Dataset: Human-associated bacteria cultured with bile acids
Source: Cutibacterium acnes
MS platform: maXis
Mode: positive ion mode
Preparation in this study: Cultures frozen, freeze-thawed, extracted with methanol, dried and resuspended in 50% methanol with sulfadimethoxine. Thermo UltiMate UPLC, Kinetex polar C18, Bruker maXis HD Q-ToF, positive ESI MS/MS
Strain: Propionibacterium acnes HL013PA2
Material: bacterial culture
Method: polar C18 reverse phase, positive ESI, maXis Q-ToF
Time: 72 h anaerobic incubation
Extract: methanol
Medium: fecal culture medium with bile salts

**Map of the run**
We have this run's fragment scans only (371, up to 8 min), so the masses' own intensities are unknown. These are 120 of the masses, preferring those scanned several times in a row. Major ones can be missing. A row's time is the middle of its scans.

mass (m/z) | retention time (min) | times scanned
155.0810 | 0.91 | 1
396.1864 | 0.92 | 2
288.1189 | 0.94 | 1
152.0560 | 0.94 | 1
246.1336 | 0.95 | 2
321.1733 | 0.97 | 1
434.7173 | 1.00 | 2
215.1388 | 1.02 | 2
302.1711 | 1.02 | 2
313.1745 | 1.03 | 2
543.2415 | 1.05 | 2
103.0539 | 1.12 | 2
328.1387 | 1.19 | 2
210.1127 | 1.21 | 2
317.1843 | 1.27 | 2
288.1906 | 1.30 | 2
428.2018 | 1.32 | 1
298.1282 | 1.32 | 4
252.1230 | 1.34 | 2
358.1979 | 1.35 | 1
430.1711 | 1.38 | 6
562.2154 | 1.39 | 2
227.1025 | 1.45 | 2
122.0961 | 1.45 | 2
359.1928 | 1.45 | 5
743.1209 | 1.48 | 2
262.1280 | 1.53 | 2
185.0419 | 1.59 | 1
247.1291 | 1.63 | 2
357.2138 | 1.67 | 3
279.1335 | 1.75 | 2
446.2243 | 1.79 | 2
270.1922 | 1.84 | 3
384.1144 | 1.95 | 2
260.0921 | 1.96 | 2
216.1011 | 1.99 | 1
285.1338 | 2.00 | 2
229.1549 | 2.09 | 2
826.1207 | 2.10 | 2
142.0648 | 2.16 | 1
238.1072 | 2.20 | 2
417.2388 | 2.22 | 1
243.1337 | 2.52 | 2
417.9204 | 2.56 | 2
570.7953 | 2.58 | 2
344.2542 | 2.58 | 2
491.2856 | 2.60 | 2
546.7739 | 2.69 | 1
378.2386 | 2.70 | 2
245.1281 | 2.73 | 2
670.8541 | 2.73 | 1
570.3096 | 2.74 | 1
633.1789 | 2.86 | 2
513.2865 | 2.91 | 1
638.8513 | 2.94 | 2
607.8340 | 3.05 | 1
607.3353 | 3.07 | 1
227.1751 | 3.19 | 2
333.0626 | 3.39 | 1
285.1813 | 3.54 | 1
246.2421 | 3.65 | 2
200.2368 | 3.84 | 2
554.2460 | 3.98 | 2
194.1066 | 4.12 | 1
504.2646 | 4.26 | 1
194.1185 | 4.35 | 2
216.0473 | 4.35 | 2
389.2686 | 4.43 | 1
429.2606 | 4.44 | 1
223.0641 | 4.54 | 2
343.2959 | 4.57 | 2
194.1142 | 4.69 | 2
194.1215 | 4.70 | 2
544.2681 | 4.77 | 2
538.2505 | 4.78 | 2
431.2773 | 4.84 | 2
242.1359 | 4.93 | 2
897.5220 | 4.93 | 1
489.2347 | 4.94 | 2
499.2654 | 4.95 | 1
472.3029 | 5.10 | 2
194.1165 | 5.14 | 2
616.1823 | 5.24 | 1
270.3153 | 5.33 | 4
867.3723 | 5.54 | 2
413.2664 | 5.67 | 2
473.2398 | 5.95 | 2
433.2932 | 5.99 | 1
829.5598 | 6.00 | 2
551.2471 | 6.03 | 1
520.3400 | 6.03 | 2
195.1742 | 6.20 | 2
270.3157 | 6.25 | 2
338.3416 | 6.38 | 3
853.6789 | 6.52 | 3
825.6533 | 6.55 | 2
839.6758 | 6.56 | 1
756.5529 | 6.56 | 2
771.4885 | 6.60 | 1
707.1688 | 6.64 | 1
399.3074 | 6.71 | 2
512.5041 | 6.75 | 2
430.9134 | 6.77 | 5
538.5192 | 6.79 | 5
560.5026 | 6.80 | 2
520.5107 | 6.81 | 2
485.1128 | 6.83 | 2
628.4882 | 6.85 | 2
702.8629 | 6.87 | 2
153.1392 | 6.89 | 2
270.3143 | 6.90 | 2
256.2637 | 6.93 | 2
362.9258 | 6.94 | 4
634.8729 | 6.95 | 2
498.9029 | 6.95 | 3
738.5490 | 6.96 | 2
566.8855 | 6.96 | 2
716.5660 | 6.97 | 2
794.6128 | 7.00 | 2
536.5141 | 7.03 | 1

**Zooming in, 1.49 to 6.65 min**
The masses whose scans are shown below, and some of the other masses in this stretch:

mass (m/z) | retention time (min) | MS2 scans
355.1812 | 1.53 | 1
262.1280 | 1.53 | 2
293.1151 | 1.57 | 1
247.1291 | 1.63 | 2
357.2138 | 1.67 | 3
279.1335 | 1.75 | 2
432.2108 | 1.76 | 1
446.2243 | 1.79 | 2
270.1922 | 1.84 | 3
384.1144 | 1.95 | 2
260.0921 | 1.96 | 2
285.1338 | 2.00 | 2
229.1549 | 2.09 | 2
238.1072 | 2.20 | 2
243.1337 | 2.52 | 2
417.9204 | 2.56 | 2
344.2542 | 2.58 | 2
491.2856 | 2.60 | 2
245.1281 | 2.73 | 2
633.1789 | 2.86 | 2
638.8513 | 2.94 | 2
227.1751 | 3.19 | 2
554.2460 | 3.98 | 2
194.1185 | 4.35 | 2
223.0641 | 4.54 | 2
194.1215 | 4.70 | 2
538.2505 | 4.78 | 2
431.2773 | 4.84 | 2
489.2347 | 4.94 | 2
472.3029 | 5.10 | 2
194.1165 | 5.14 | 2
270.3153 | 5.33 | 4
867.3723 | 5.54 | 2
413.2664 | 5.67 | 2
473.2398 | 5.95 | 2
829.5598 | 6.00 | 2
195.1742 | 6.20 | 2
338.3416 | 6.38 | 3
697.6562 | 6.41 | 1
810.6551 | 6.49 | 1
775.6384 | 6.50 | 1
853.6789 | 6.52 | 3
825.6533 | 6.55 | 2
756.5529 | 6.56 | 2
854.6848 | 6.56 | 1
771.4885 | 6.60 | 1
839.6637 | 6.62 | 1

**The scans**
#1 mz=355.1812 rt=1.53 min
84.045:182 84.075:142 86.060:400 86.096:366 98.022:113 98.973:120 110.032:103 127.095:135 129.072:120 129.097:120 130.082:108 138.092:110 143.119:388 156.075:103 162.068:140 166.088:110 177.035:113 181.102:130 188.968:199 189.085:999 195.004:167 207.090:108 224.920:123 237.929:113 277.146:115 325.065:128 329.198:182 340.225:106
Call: By mass alone: 138.092 C8H12NO+, 86.096 C5H12N+, 86.060 C4H8NO+, 84.045 C4H6NO+. Commonly read as 86.096 (leucine or isoleucine immonium), 84.045 (glutamate or glutamine fragment), though other structures fit. No formula scored well. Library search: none.

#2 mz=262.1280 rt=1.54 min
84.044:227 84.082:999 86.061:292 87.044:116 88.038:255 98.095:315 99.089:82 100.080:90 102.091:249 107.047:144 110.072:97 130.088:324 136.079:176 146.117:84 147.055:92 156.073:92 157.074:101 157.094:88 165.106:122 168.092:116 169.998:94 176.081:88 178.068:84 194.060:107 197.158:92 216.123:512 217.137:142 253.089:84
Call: Tentative composition C11H20NO6+. Confidence 0.80.
Annotated peaks: 216.123: C10H18NO4+ (CH2O2 lost); 146.117: C7H16NO2+ (C4H4O4 lost); 102.091: C5H12NO+ (C6H8O5 lost); 98.095: C6H12N+ (C5H8O6 lost); 87.044: C4H7O2+ (C7H13NO4 lost); 84.082: C5H10N+ (C6H10O6 lost); 84.044: C4H6NO+ (C7H14O5 lost)

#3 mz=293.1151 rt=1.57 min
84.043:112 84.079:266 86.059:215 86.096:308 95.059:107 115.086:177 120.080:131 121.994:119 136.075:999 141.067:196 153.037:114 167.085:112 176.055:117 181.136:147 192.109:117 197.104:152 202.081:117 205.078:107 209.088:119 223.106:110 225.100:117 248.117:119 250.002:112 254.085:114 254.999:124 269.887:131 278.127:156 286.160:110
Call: Tentative composition C14H17N2O5+. This scan alone may not settle the call. Confidence 0.72.
Annotated peaks: 248.117: C13H16N2O3+•; 225.100: C11H15NO4+•; 197.104: C10H15NO3+•; 176.055: C6H10NO5+ (C8H7N lost); 167.085: C13H11+ (CH6N2O5 lost); 141.067: C6H9N2O2+ (C8H8O3 lost); 136.075: C8H10NO+ (C6H7NO4 lost); 120.080: C8H10N+ (C6H7NO5 lost); 115.086: C5H11N2O+ (C9H6O4 lost); 86.096: C5H12N+

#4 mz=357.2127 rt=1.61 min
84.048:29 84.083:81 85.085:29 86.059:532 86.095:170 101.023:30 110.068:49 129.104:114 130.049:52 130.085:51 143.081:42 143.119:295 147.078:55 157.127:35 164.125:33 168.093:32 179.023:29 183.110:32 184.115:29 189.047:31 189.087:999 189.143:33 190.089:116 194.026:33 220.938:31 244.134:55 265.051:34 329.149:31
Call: [M+H]+ of C16H28N4O5; a weak lead is Ile-Pro-Gln, CCC(C)C(N)C(=O)N1CCCC1C(=O)NC(CCC(N)=O)C(=O)O or something close to it. This scan alone may not settle the call. Confidence 0.52.
Structure candidates for C16H28N4O5 [M+H]+, most likely first: Ile-Pro-Gln, CCC(C)C(N)C(=O)N1CCCC1C(=O)NC(CCC(N)=O)C(=O)O, p=0.35; Leu-Pro-Gln, CC(C)CC(N)C(=O)N1CCCC1C(=O)NC(CCC(N)=O)C(=O)O, p=0.18; something else, p=0.47
Annotated peaks: 244.134: C15H18NO2+; 189.087: C7H13N2O4+ (C9H16N2O lost); 143.081: C6H11N2O2+; 130.049: C5H8NO3+; 86.059: C4H8NO+

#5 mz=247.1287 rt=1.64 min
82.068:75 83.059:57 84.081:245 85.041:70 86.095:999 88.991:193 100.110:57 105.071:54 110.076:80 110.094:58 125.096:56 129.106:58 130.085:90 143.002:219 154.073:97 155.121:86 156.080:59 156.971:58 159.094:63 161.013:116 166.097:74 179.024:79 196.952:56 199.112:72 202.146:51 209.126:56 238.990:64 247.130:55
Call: Tentative composition C10H19N2O5+. This scan alone may not settle the call. Confidence 0.90.
Annotated peaks: 247.130: precursor; 130.085: C6H12NO2+ (C4H7NO3 lost); 125.096: C8H13O+ (C2H6N2O4 lost); 86.095: C5H12N+ (C5H7NO5 lost); 84.081: C5H10N+ (C5H9NO5 lost)

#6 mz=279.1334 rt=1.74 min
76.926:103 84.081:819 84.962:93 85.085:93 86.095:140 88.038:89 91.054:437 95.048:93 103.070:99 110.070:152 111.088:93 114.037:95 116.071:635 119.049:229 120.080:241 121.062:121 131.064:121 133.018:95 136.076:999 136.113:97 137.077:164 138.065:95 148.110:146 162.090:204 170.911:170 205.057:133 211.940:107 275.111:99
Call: C14H19N2O4+; most likely C14H18N2O4 as [M+H]+. No structure assigned. Confidence 0.82. Likely class: Carboxylic acids and derivatives.
Annotated peaks: 136.113: C9H14N+ (C5H5NO4 lost); 136.076: C8H10NO+ (C6H9NO3 lost); 119.049: C8H7O+ (C6H12N2O3 lost); 116.071: C5H10NO2+ (C9H9NO2 lost); 91.054: C7H7+ (C7H12N2O4 lost); 84.081: C5H10N+ (C9H9NO4 lost)

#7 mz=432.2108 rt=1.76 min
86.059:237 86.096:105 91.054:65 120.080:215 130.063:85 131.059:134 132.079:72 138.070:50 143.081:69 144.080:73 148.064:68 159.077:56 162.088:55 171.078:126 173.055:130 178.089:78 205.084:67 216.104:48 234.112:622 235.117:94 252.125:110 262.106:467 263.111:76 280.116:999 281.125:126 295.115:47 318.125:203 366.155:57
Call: By mass alone: 173.055 C6H9N2O4+, 144.080 C10H10N+, 143.081 C6H11N2O2+, 91.054 C7H7+, 86.096 C5H12N+, 86.059 C4H8NO+. No formula scored well. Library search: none.

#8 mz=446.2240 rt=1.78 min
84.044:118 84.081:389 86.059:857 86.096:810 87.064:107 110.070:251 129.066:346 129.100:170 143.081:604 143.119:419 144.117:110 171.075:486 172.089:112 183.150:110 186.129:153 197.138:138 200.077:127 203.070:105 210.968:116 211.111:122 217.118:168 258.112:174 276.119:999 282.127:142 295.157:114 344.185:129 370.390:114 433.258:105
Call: C18H32N5O8+; most likely C18H31N5O8 as [M+H]+. No structure assigned. This scan alone may not settle the call. Confidence 0.83.
Annotated peaks: 295.157: C17H19N4O+; 276.119: C10H18N3O6+ (C8H14N2O2 lost); 258.112: C15H16NO3+; 217.118: C9H17N2O4+; 203.070: C12H11O3+; 183.150: C10H19N2O+; 172.089: C12H12O+•; 171.075: C5H9N5O2+•; 143.119: C7H15N2O+; 143.081: C6H11N2O2+; 129.066: C5H9N2O2+; 86.096: C5H12N+; 84.081: C5H10N+; 84.044: C4H6NO+

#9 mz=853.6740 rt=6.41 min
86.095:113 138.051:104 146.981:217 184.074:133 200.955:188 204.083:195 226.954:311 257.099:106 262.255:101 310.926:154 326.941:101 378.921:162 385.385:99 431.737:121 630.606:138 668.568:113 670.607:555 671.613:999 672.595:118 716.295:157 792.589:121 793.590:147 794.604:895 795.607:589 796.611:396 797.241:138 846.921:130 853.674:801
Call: Tentative composition C47H95N2NaO7P+. Confidence 0.58.
Annotated peaks: 853.674: precursor; 794.604: C44H86NNaO7P+ (C3H9N lost); 385.385: C28H49+

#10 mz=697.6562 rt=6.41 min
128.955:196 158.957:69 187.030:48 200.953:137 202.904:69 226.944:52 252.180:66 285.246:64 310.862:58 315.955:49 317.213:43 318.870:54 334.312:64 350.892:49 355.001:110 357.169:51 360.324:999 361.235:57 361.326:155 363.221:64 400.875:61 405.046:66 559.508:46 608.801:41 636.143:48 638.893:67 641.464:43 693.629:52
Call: Tentative composition C44H86N2NaO2+. This scan alone may not settle the call. Confidence 0.88.
Annotated peaks: 334.312: C22H40NO+

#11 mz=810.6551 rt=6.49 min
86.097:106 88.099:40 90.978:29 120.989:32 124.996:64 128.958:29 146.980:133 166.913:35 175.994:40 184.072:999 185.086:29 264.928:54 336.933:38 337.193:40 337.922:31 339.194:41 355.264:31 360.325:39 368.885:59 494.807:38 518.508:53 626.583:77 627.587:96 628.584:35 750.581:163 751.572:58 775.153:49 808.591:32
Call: A weak lead: SM 42:4;O2, C47H89N2O6P, [M+H]+. What was isolated is the M+1 isotope of that ion. Confidence 0.66.

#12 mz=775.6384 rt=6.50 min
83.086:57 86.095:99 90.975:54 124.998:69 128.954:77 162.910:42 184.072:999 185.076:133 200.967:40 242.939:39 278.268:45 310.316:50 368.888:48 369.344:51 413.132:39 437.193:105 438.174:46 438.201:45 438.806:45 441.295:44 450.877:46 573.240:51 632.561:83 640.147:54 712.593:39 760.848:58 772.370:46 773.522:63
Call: By mass alone: 86.095 C5H12N+, 83.086 C6H11+. No formula scored well. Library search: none.

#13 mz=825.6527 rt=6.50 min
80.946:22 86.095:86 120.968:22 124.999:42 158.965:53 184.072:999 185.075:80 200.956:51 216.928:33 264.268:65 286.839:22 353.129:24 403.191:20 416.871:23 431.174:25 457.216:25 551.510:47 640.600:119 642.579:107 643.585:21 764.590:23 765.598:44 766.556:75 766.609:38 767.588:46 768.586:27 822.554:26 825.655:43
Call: Tentative composition C47H90N2O7P+. This scan alone may not settle the call. Confidence 0.73.
Annotated peaks: 825.655: precursor; 264.268: C18H34N+; 184.072: C5H15NO4P+; 124.999: C4HN2O3+

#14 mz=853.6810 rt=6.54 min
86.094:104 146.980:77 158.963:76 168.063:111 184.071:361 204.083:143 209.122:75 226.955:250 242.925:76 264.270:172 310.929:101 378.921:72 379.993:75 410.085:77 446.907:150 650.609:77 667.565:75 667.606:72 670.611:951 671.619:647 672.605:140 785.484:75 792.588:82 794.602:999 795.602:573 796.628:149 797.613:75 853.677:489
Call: A weak lead: SM 42:1;O3, C47H95N2O7P, [M+Na]+. This scan alone may not settle the call. Confidence 0.69.
Annotated peaks: 853.677: precursor; 797.613: C43H87N2NaO7P+ (C4H8 lost); 795.602: C43H85N2NaO7P+ (C4H10 lost); 794.602: C44H86NNaO7P+ (C3H9N lost); 264.270: C18H34N+; 168.063: C6H11NNaO3+

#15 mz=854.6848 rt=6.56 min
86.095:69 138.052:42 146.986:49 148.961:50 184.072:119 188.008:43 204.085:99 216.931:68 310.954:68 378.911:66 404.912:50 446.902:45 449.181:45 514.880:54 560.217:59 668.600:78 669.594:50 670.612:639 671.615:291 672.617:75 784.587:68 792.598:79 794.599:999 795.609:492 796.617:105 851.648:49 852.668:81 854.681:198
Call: A weak lead: SM 42:1;O3, C47H95N2O7P, [M+Na]+. What was isolated is the M+1 isotope of that ion. Confidence 0.68.

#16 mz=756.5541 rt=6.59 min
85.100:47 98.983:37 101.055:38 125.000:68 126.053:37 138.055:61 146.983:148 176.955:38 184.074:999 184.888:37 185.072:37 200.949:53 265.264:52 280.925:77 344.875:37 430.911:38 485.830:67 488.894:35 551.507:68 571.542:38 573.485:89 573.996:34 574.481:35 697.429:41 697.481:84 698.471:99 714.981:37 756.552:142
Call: Probably PC 34:3, C42H78NO8P, as [M+H]+. Confidence 0.78.
Annotated peaks: 756.552: precursor; 698.471: C38H69NO8P+ (C4H10 lost); 697.481: C39H70O8P+ (C3H9N lost); 573.485: C37H65O4+ (C5H14NO4P lost); 184.074: C5H15NO4P+; 138.055: C7H8NO2+; 125.000: C2H6O4P+; 85.100: C6H13+

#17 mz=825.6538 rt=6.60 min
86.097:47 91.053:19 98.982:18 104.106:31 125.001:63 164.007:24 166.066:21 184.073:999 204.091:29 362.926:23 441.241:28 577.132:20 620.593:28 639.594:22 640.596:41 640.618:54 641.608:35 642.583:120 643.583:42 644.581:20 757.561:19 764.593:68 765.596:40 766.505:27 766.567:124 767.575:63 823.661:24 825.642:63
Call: Tentative composition C47H90N2O7P+. This scan alone may not settle the call. Confidence 0.64.
Annotated peaks: 825.642: precursor; 764.593: C45H83NO6P+ (C2H7NO lost); 643.583: C46H75O+; 642.583: C42H76NO3+ (C5H14NO4P lost); 184.073: C5H15NO4P+; 86.097: C5H12N+

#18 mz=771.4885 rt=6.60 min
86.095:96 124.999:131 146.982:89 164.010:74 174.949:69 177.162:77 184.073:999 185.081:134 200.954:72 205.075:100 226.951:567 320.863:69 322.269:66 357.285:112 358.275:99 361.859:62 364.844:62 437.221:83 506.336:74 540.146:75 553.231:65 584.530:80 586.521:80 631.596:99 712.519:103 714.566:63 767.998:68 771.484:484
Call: A weak lead: PS 34:5, C40H68NO10P, [M+NH4]+. This scan alone may not settle the call. Confidence 0.62.
Annotated peaks: 771.484: precursor; 586.521: C38H68NO3+ (C2H4NO7P lost); 437.221: C22H34N2O5P+; 358.275: C23H36NO2+; 205.075: C14H9N2+; 185.081: C9H13O4+; 184.073: C5H15NO4P+; 124.999: C4HN2O3+

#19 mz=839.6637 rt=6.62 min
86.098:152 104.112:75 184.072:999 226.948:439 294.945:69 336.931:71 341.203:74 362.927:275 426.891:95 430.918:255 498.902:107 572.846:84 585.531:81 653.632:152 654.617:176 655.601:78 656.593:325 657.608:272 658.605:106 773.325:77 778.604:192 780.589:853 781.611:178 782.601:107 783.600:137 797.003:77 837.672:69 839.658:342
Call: Tentative composition C46H93N2NaO7P+. Confidence 0.61.
Annotated peaks: 839.658: precursor; 783.600: C42H85N2NaO7P+ (C4H8 lost); 782.601: C43H86NNaO7P+ (C3H7N lost); 781.611: C44H87NaO7P+ (C2H6N2 lost); 780.589: C43H84NNaO7P+ (C3H9N lost); 778.604: C44H86NNaO6P+ (C2H7NO lost); 585.531: C36H70N2NaO2+

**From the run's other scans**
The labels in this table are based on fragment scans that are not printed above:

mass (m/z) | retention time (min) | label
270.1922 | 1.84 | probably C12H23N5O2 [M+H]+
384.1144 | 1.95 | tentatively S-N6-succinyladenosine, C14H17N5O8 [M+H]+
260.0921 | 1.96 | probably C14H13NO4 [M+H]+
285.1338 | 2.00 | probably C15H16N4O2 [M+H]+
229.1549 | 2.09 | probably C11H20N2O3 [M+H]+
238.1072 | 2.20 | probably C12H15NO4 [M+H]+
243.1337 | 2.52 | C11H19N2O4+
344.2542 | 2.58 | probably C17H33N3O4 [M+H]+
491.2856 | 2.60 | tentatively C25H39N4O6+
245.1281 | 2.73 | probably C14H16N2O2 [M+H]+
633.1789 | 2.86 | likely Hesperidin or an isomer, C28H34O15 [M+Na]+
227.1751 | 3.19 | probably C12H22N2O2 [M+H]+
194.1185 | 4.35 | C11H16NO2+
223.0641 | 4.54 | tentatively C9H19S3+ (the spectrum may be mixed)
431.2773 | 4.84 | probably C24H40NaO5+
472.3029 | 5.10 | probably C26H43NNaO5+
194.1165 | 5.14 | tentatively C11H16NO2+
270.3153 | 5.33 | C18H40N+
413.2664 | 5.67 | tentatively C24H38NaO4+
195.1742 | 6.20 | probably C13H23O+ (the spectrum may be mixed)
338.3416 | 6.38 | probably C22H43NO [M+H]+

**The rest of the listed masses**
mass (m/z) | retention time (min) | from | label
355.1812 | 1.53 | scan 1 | no label
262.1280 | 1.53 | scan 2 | tentatively C11H20NO6+
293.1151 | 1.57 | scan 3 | tentatively C14H17N2O5+
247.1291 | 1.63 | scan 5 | tentatively C10H19N2O5+
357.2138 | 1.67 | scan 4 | tentatively Ile-Pro-Gln or an isomer, C16H28N4O5 [M+H]+
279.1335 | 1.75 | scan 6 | probably C14H18N2O4 [M+H]+
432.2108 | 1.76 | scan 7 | no label
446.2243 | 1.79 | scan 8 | probably C18H31N5O8 [M+H]+
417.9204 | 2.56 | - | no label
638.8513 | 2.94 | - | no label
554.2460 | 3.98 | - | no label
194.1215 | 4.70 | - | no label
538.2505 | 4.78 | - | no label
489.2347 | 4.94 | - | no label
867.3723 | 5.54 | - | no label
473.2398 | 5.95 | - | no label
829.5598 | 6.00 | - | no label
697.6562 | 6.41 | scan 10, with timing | probably [2M+Na]+ of the molecule that gives 338.3416 (C22H43NO)
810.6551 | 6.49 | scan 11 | perhaps an isotope peak of C47H90N2O6P+
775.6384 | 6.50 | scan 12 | no label
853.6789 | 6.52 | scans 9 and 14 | tentatively SM 42:1;O3, C47H95N2O7P [M+Na]+
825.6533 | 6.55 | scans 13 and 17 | tentatively C47H90N2O7P+
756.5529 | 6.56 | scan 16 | likely PC 34:3, C42H78NO8P [M+H]+
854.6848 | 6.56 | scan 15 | perhaps an isotope peak of C47H95N2NaO7P+
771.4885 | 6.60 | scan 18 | tentatively PS 34:5, C40H68NO10P [M+NH4]+
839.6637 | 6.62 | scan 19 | tentatively C46H93N2NaO7P+

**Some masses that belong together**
- At 6.38 min, 2 masses probably come from one molecule, C22H43NO: 338.3416 [M+H]+ and 697.6562 [2M+Na]+.